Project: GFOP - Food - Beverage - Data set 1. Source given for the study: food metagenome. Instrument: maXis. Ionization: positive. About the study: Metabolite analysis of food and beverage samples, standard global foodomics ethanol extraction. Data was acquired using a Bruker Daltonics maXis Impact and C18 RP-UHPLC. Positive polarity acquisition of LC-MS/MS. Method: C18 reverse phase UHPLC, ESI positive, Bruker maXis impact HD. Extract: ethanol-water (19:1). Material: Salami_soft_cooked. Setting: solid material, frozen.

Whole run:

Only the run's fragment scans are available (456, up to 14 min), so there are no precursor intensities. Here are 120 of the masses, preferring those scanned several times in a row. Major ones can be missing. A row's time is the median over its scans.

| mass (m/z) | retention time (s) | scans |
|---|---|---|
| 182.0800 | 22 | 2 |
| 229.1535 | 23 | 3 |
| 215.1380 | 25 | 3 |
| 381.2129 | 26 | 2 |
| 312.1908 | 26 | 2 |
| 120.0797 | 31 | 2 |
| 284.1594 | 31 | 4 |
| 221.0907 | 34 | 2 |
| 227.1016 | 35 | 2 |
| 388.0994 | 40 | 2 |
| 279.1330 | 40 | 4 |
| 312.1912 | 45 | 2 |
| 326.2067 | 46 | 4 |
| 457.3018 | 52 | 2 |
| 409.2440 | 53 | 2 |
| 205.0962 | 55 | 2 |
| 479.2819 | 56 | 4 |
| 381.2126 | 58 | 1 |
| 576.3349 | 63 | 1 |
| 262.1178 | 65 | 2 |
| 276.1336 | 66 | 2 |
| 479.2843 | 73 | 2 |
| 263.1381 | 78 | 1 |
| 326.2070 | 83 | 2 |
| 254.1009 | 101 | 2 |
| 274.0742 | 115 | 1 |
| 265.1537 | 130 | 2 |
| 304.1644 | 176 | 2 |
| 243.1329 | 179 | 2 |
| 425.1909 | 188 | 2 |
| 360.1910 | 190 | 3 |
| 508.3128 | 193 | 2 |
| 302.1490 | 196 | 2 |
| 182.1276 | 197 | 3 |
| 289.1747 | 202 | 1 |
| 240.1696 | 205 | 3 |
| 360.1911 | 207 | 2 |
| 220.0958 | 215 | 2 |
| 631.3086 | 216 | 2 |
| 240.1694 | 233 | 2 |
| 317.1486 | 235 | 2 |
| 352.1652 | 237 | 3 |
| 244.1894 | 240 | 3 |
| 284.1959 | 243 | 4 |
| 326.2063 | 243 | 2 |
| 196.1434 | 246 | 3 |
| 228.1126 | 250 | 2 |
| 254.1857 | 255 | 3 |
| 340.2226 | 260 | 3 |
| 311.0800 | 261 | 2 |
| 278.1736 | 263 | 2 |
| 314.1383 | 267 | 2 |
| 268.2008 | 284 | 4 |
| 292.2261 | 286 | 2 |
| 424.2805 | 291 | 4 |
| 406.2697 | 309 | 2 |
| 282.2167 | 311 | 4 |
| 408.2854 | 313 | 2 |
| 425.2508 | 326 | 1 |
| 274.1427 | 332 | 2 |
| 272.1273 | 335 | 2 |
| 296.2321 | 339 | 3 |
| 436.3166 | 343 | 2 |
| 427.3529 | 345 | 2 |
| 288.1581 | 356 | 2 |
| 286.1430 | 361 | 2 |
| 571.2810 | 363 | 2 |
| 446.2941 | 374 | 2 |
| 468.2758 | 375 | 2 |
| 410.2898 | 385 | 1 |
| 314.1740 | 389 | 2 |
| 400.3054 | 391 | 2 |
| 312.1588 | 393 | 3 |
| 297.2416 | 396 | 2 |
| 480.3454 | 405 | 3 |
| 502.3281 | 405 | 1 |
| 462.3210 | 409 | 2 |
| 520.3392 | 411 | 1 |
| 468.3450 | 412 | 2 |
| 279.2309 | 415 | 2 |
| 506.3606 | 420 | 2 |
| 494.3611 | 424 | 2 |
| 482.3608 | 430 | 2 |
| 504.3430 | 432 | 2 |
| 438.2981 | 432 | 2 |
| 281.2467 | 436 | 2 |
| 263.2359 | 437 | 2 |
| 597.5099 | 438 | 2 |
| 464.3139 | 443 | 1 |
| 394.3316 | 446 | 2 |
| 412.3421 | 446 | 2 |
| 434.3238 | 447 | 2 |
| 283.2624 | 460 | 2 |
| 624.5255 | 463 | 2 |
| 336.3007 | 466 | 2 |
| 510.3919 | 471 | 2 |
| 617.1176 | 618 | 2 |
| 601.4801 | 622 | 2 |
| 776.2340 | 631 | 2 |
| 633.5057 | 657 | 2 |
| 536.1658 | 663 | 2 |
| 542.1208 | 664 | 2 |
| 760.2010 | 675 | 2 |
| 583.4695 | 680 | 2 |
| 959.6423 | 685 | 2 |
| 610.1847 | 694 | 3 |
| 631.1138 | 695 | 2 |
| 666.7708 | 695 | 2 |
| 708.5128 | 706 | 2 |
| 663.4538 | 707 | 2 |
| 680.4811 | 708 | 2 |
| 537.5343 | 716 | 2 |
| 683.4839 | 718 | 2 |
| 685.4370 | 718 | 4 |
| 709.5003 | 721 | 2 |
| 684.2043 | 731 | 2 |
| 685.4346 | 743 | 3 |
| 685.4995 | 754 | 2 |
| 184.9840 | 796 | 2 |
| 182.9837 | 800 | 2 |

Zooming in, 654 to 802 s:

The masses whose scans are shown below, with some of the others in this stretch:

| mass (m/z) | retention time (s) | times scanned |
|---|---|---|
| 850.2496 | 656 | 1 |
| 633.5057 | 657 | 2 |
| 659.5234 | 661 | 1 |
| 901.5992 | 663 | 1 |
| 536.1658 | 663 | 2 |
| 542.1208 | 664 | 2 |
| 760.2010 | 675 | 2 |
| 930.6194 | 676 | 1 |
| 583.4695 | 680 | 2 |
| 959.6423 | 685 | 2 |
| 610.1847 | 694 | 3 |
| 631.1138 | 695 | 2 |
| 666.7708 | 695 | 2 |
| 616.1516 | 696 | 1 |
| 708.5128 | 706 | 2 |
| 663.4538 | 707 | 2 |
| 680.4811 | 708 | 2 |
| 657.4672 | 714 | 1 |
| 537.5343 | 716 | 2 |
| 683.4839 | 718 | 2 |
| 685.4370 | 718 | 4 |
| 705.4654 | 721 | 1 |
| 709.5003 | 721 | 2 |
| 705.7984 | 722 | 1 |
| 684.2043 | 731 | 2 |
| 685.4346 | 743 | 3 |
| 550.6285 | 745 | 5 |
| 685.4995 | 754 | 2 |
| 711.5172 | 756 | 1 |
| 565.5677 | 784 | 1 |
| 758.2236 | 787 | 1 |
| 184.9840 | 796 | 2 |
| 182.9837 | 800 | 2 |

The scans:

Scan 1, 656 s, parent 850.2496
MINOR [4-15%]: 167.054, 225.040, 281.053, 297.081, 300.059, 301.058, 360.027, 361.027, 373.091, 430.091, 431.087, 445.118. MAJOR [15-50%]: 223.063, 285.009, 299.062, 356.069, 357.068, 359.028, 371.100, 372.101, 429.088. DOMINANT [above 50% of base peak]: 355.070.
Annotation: Likely siloxane background ion.

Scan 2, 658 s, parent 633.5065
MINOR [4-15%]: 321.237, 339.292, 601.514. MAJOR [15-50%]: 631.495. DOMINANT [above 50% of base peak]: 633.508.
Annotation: Ion formula probably C39H69O6+. A better scan would help confirm this.

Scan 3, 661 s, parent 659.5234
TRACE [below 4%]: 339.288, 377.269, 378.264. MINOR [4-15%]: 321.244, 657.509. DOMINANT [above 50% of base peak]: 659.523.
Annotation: Ion formula probably C39H72NaO6+. A better scan would help confirm this.

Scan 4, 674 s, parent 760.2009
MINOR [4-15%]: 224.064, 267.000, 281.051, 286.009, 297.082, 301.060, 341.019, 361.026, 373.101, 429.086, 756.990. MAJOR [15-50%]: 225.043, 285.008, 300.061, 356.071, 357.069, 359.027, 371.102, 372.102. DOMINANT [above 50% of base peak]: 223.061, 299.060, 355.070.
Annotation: Likely siloxane background ion.

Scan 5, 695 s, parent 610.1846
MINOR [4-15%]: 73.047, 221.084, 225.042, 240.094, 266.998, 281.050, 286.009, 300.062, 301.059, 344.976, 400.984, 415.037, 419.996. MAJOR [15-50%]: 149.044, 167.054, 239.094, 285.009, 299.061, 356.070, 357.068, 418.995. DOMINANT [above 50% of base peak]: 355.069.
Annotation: Likely siloxane background ion.

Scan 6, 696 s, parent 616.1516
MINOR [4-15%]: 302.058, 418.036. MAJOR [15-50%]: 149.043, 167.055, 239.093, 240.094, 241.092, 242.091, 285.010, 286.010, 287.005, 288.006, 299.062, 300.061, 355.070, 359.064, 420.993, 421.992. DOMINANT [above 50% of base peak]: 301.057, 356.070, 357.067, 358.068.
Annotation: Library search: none. Formula: undetermined.

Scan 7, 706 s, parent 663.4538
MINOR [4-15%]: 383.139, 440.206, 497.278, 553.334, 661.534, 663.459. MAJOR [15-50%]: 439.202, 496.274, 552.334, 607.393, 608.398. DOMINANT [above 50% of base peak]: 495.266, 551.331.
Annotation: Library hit: Tris(2,4-di-tert-butylphenyl)phosphate; C42H63O4P; [M+H]+; CC(C)(C)c1ccc(OP(=O)(Oc2ccc(C(C)(C)C)cc2C(C)(C)C)Oc2ccc(C(C)(C)C)cc2C(C)(C)C)c(C(C)(C)C)c1. Compound class: Organic acids and derivatives > Organic phosphoric acids and derivatives.
Assigned peaks: m/z 495.266 C30H40O4P+ (C12H24 lost); m/z 439.202 C26H32O4P+; m/z 383.139 C22H24O4P+

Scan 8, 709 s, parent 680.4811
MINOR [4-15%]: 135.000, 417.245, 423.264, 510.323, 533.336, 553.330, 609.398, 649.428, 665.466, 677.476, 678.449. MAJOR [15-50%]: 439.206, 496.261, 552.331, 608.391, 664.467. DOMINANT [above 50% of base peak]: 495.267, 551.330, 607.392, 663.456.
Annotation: Comes out with scan 7, and together they fit one molecule, C42H63O4P, as [M+H]+ there and [M+NH4]+ here. The ion is then C42H67NO4P+.

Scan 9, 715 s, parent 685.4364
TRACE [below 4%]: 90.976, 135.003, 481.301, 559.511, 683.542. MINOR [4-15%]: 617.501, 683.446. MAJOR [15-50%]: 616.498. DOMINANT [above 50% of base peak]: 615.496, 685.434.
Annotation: Ion formula probably C42H63NaO4P+. This ion alone may not settle the call. Much of the strong signal is not assigned to this ion.

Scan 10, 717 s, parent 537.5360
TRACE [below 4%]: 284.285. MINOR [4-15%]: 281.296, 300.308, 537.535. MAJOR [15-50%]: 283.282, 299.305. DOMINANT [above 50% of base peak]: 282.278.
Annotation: [M+H]+ of C34H68N2O2; a weak lead is N-[2-(hexadecanoylamino)ethyl]hexadecanamide, CCCCCCCCCCCCCCCC(=O)NCCNC(=O)CCCCCCCCCCCCCCC or something close to it. Likely class: Fatty Acyls.
Assigned peaks: m/z 537.535 precursor; m/z 299.305 C18H39N2O+; m/z 282.278 C18H36NO+; m/z 281.296 C18H37N2+

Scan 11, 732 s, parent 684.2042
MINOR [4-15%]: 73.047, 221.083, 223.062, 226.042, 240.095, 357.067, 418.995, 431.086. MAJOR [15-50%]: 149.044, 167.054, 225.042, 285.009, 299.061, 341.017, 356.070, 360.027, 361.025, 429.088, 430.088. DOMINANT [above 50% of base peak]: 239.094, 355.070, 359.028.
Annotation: Likely siloxane background ion.

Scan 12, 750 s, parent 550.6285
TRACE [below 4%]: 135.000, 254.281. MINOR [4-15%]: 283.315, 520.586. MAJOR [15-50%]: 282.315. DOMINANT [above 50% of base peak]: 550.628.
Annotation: Ion formula probably C38H80N+.
Assigned peaks: m/z 550.628 precursor; m/z 282.315 C19H40N+; m/z 254.281 C17H36N+

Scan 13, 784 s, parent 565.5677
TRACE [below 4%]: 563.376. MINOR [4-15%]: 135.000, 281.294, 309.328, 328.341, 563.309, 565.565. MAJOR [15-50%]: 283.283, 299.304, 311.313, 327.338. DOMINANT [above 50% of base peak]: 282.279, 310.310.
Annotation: [M+H]+ of C36H72N2O2; a weak lead is N-[2-(hexadecanoylamino)ethyl]octadecanamide, CCCCCCCCCCCCCCCCCC(=O)NCCNC(=O)CCCCCCCCCCCCCCC or something close to it. Likely class: Fatty Acyls.
Assigned peaks: m/z 565.565 precursor; m/z 310.310 C20H40NO+; m/z 299.304 C18H39N2O+; m/z 282.279 C18H36NO+; m/z 281.294 C18H37N2+

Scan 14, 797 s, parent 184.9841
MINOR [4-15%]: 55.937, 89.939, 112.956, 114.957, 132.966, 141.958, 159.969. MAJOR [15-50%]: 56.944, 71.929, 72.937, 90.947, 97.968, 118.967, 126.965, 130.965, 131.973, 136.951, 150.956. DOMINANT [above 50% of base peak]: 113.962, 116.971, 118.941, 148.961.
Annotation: Likely inorganic or metal-containing ion.

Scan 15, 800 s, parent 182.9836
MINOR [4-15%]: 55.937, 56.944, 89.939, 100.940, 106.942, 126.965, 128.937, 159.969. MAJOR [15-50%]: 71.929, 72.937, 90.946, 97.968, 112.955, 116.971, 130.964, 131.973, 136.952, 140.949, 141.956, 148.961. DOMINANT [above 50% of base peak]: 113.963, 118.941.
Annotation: Likely inorganic or metal-containing ion.

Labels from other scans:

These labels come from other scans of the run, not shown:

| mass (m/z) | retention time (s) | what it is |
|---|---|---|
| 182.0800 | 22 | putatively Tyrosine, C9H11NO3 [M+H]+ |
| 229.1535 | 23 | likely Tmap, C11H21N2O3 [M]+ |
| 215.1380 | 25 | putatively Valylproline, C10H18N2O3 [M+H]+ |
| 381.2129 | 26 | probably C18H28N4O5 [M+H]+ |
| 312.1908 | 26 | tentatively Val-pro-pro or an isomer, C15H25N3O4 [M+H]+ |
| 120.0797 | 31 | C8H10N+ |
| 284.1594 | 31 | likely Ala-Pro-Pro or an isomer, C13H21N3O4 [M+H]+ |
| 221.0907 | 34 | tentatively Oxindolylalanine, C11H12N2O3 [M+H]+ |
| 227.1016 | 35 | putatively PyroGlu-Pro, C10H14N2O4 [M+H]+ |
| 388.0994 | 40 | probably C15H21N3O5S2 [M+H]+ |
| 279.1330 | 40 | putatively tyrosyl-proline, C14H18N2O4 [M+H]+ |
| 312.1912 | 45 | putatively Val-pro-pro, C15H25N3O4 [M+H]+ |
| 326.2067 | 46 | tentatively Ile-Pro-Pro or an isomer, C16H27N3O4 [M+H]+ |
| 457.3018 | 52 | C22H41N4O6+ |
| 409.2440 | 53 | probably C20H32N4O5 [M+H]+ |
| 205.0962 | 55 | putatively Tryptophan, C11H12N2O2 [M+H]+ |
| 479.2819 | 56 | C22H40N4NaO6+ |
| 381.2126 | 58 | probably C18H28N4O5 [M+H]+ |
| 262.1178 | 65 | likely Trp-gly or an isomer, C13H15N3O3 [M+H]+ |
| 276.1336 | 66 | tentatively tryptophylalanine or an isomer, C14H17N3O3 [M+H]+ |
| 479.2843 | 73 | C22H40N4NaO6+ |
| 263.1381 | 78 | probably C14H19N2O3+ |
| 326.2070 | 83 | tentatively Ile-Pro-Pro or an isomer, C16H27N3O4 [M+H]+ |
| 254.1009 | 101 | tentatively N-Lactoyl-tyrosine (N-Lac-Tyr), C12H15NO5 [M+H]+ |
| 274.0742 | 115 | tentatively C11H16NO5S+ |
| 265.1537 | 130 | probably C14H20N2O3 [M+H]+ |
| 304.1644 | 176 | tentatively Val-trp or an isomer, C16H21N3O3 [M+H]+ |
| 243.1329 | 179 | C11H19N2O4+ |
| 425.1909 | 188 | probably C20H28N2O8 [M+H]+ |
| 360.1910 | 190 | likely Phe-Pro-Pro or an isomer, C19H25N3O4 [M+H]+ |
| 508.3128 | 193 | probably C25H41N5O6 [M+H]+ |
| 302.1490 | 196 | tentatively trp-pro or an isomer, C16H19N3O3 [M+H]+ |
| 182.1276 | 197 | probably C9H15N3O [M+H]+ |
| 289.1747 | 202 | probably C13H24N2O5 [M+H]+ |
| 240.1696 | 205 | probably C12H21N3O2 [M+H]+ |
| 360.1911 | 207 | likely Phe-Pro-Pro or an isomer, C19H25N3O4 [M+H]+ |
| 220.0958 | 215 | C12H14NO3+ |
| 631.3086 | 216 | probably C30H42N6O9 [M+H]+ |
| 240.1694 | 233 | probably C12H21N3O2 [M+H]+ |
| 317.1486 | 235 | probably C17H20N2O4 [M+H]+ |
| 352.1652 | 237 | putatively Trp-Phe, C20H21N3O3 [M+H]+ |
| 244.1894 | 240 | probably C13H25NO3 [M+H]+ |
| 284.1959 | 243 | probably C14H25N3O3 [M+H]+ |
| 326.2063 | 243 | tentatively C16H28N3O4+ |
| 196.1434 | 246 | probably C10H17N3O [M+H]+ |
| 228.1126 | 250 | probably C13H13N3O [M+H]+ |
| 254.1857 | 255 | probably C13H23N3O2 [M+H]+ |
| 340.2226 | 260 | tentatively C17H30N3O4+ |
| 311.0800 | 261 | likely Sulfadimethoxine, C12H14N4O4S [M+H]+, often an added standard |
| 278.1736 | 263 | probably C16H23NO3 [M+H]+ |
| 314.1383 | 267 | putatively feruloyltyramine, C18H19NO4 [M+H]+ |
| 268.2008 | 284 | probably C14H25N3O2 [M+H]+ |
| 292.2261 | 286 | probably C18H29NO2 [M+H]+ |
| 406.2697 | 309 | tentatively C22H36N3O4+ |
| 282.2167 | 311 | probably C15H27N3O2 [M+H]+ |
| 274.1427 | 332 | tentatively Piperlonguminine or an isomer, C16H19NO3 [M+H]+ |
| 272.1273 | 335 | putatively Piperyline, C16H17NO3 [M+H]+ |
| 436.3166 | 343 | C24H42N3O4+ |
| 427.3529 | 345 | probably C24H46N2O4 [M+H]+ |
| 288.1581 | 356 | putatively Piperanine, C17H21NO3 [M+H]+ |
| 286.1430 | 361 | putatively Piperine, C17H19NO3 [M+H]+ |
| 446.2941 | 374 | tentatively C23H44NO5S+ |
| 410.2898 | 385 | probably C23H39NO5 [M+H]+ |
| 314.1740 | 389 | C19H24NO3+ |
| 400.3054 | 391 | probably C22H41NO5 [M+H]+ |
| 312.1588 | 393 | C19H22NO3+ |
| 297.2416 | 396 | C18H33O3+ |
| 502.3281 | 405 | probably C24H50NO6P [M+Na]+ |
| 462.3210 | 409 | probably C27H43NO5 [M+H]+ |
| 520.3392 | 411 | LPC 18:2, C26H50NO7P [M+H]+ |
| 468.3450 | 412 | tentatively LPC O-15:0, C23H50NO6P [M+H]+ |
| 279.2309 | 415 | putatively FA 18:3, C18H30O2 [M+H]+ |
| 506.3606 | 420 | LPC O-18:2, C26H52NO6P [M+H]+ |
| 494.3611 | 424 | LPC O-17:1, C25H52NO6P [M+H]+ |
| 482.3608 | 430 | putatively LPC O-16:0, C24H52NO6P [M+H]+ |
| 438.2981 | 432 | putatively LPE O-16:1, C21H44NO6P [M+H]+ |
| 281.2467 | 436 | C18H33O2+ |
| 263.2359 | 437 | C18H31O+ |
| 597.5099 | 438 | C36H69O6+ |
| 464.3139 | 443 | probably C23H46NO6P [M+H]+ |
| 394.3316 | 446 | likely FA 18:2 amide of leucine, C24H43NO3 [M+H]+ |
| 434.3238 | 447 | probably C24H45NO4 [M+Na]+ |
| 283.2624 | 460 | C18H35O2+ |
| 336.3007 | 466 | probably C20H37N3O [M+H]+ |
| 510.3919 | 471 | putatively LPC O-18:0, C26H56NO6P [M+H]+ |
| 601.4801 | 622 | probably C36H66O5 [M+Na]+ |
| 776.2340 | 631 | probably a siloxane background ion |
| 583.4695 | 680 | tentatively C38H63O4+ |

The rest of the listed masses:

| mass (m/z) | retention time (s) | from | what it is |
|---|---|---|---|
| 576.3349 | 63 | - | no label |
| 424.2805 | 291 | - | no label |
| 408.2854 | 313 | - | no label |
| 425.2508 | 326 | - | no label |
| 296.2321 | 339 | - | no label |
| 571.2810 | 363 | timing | probably [2M+H]+ of the molecule that gives 286.1430 (putatively Piperine) |
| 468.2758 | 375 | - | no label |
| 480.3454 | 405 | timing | probably [M+H]+ of the molecule that gives 502.3281 (C24H50NO6P) |
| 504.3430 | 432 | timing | probably [M+Na]+ of the molecule that gives 482.3608 (putatively LPC O-16:0) |
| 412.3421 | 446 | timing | probably [M+H]+ of the molecule that gives 434.3238 (C24H45NO4) |
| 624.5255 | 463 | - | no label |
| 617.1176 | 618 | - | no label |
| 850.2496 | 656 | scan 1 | probably a siloxane background ion |
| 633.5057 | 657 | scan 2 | tentatively C39H69O6+ |
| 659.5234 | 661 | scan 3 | tentatively C39H72NaO6+ |
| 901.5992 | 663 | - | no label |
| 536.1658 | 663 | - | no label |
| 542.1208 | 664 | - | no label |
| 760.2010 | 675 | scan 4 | probably a siloxane background ion |
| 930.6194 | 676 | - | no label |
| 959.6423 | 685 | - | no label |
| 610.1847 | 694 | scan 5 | probably a siloxane background ion |
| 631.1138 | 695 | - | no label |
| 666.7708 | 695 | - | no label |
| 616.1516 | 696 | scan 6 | no label |
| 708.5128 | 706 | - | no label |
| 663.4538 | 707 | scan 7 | putatively Tris(2,4-di-tert-butylphenyl)phosphate, C42H63O4P [M+H]+, usually a lab contaminant |
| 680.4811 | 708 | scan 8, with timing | probably [M+NH4]+ of the molecule that gives 663.4538 (putatively Tris(2,4-di-tert-butylphenyl)phosphate), usually a lab contaminant |
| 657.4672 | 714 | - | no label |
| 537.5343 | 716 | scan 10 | tentatively N-[2-(hexadecanoylamino)ethyl]hexadecanamide or an isomer, C34H68N2O2 [M+H]+, usually a lab contaminant |
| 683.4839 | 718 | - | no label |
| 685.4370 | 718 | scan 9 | tentatively C42H63NaO4P+ (the spectrum may be mixed) |
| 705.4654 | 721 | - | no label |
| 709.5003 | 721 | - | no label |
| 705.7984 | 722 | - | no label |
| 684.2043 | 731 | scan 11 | probably a siloxane background ion |
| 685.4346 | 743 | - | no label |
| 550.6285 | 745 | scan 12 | tentatively C38H80N+ |
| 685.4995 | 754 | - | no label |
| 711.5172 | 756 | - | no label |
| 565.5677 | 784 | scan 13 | tentatively N-[2-(hexadecanoylamino)ethyl]octadecanamide or an isomer, C36H72N2O2 [M+H]+, usually a lab contaminant |
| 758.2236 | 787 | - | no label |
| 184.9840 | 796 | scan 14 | probably an inorganic or metal-containing ion |
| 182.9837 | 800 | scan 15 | probably an inorganic or metal-containing ion |

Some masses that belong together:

- At 361 s, 2 masses probably come from one molecule, putatively Piperine (C17H19NO3): 286.1430 [M+H]+ and 571.2810 [2M+H]+.
- At 405 s, 2 masses probably come from one molecule, C24H50NO6P: 502.3281 [M+Na]+ and 480.3454 [M+H]+.
- At 430 s, 2 masses probably come from one molecule, putatively LPC O-16:0 (C24H52NO6P): 482.3608 [M+H]+ and 504.3430 [M+Na]+.
- At 447 s, 2 masses probably come from one molecule, C24H45NO4: 434.3238 [M+Na]+ and 412.3421 [M+H]+.
- At 707 s, 2 masses probably come from one molecule, putatively Tris(2,4-di-tert-butylphenyl)phosphate (C42H63O4P), usually a lab contaminant: 663.4538 [M+H]+ and 680.4811 [M+NH4]+.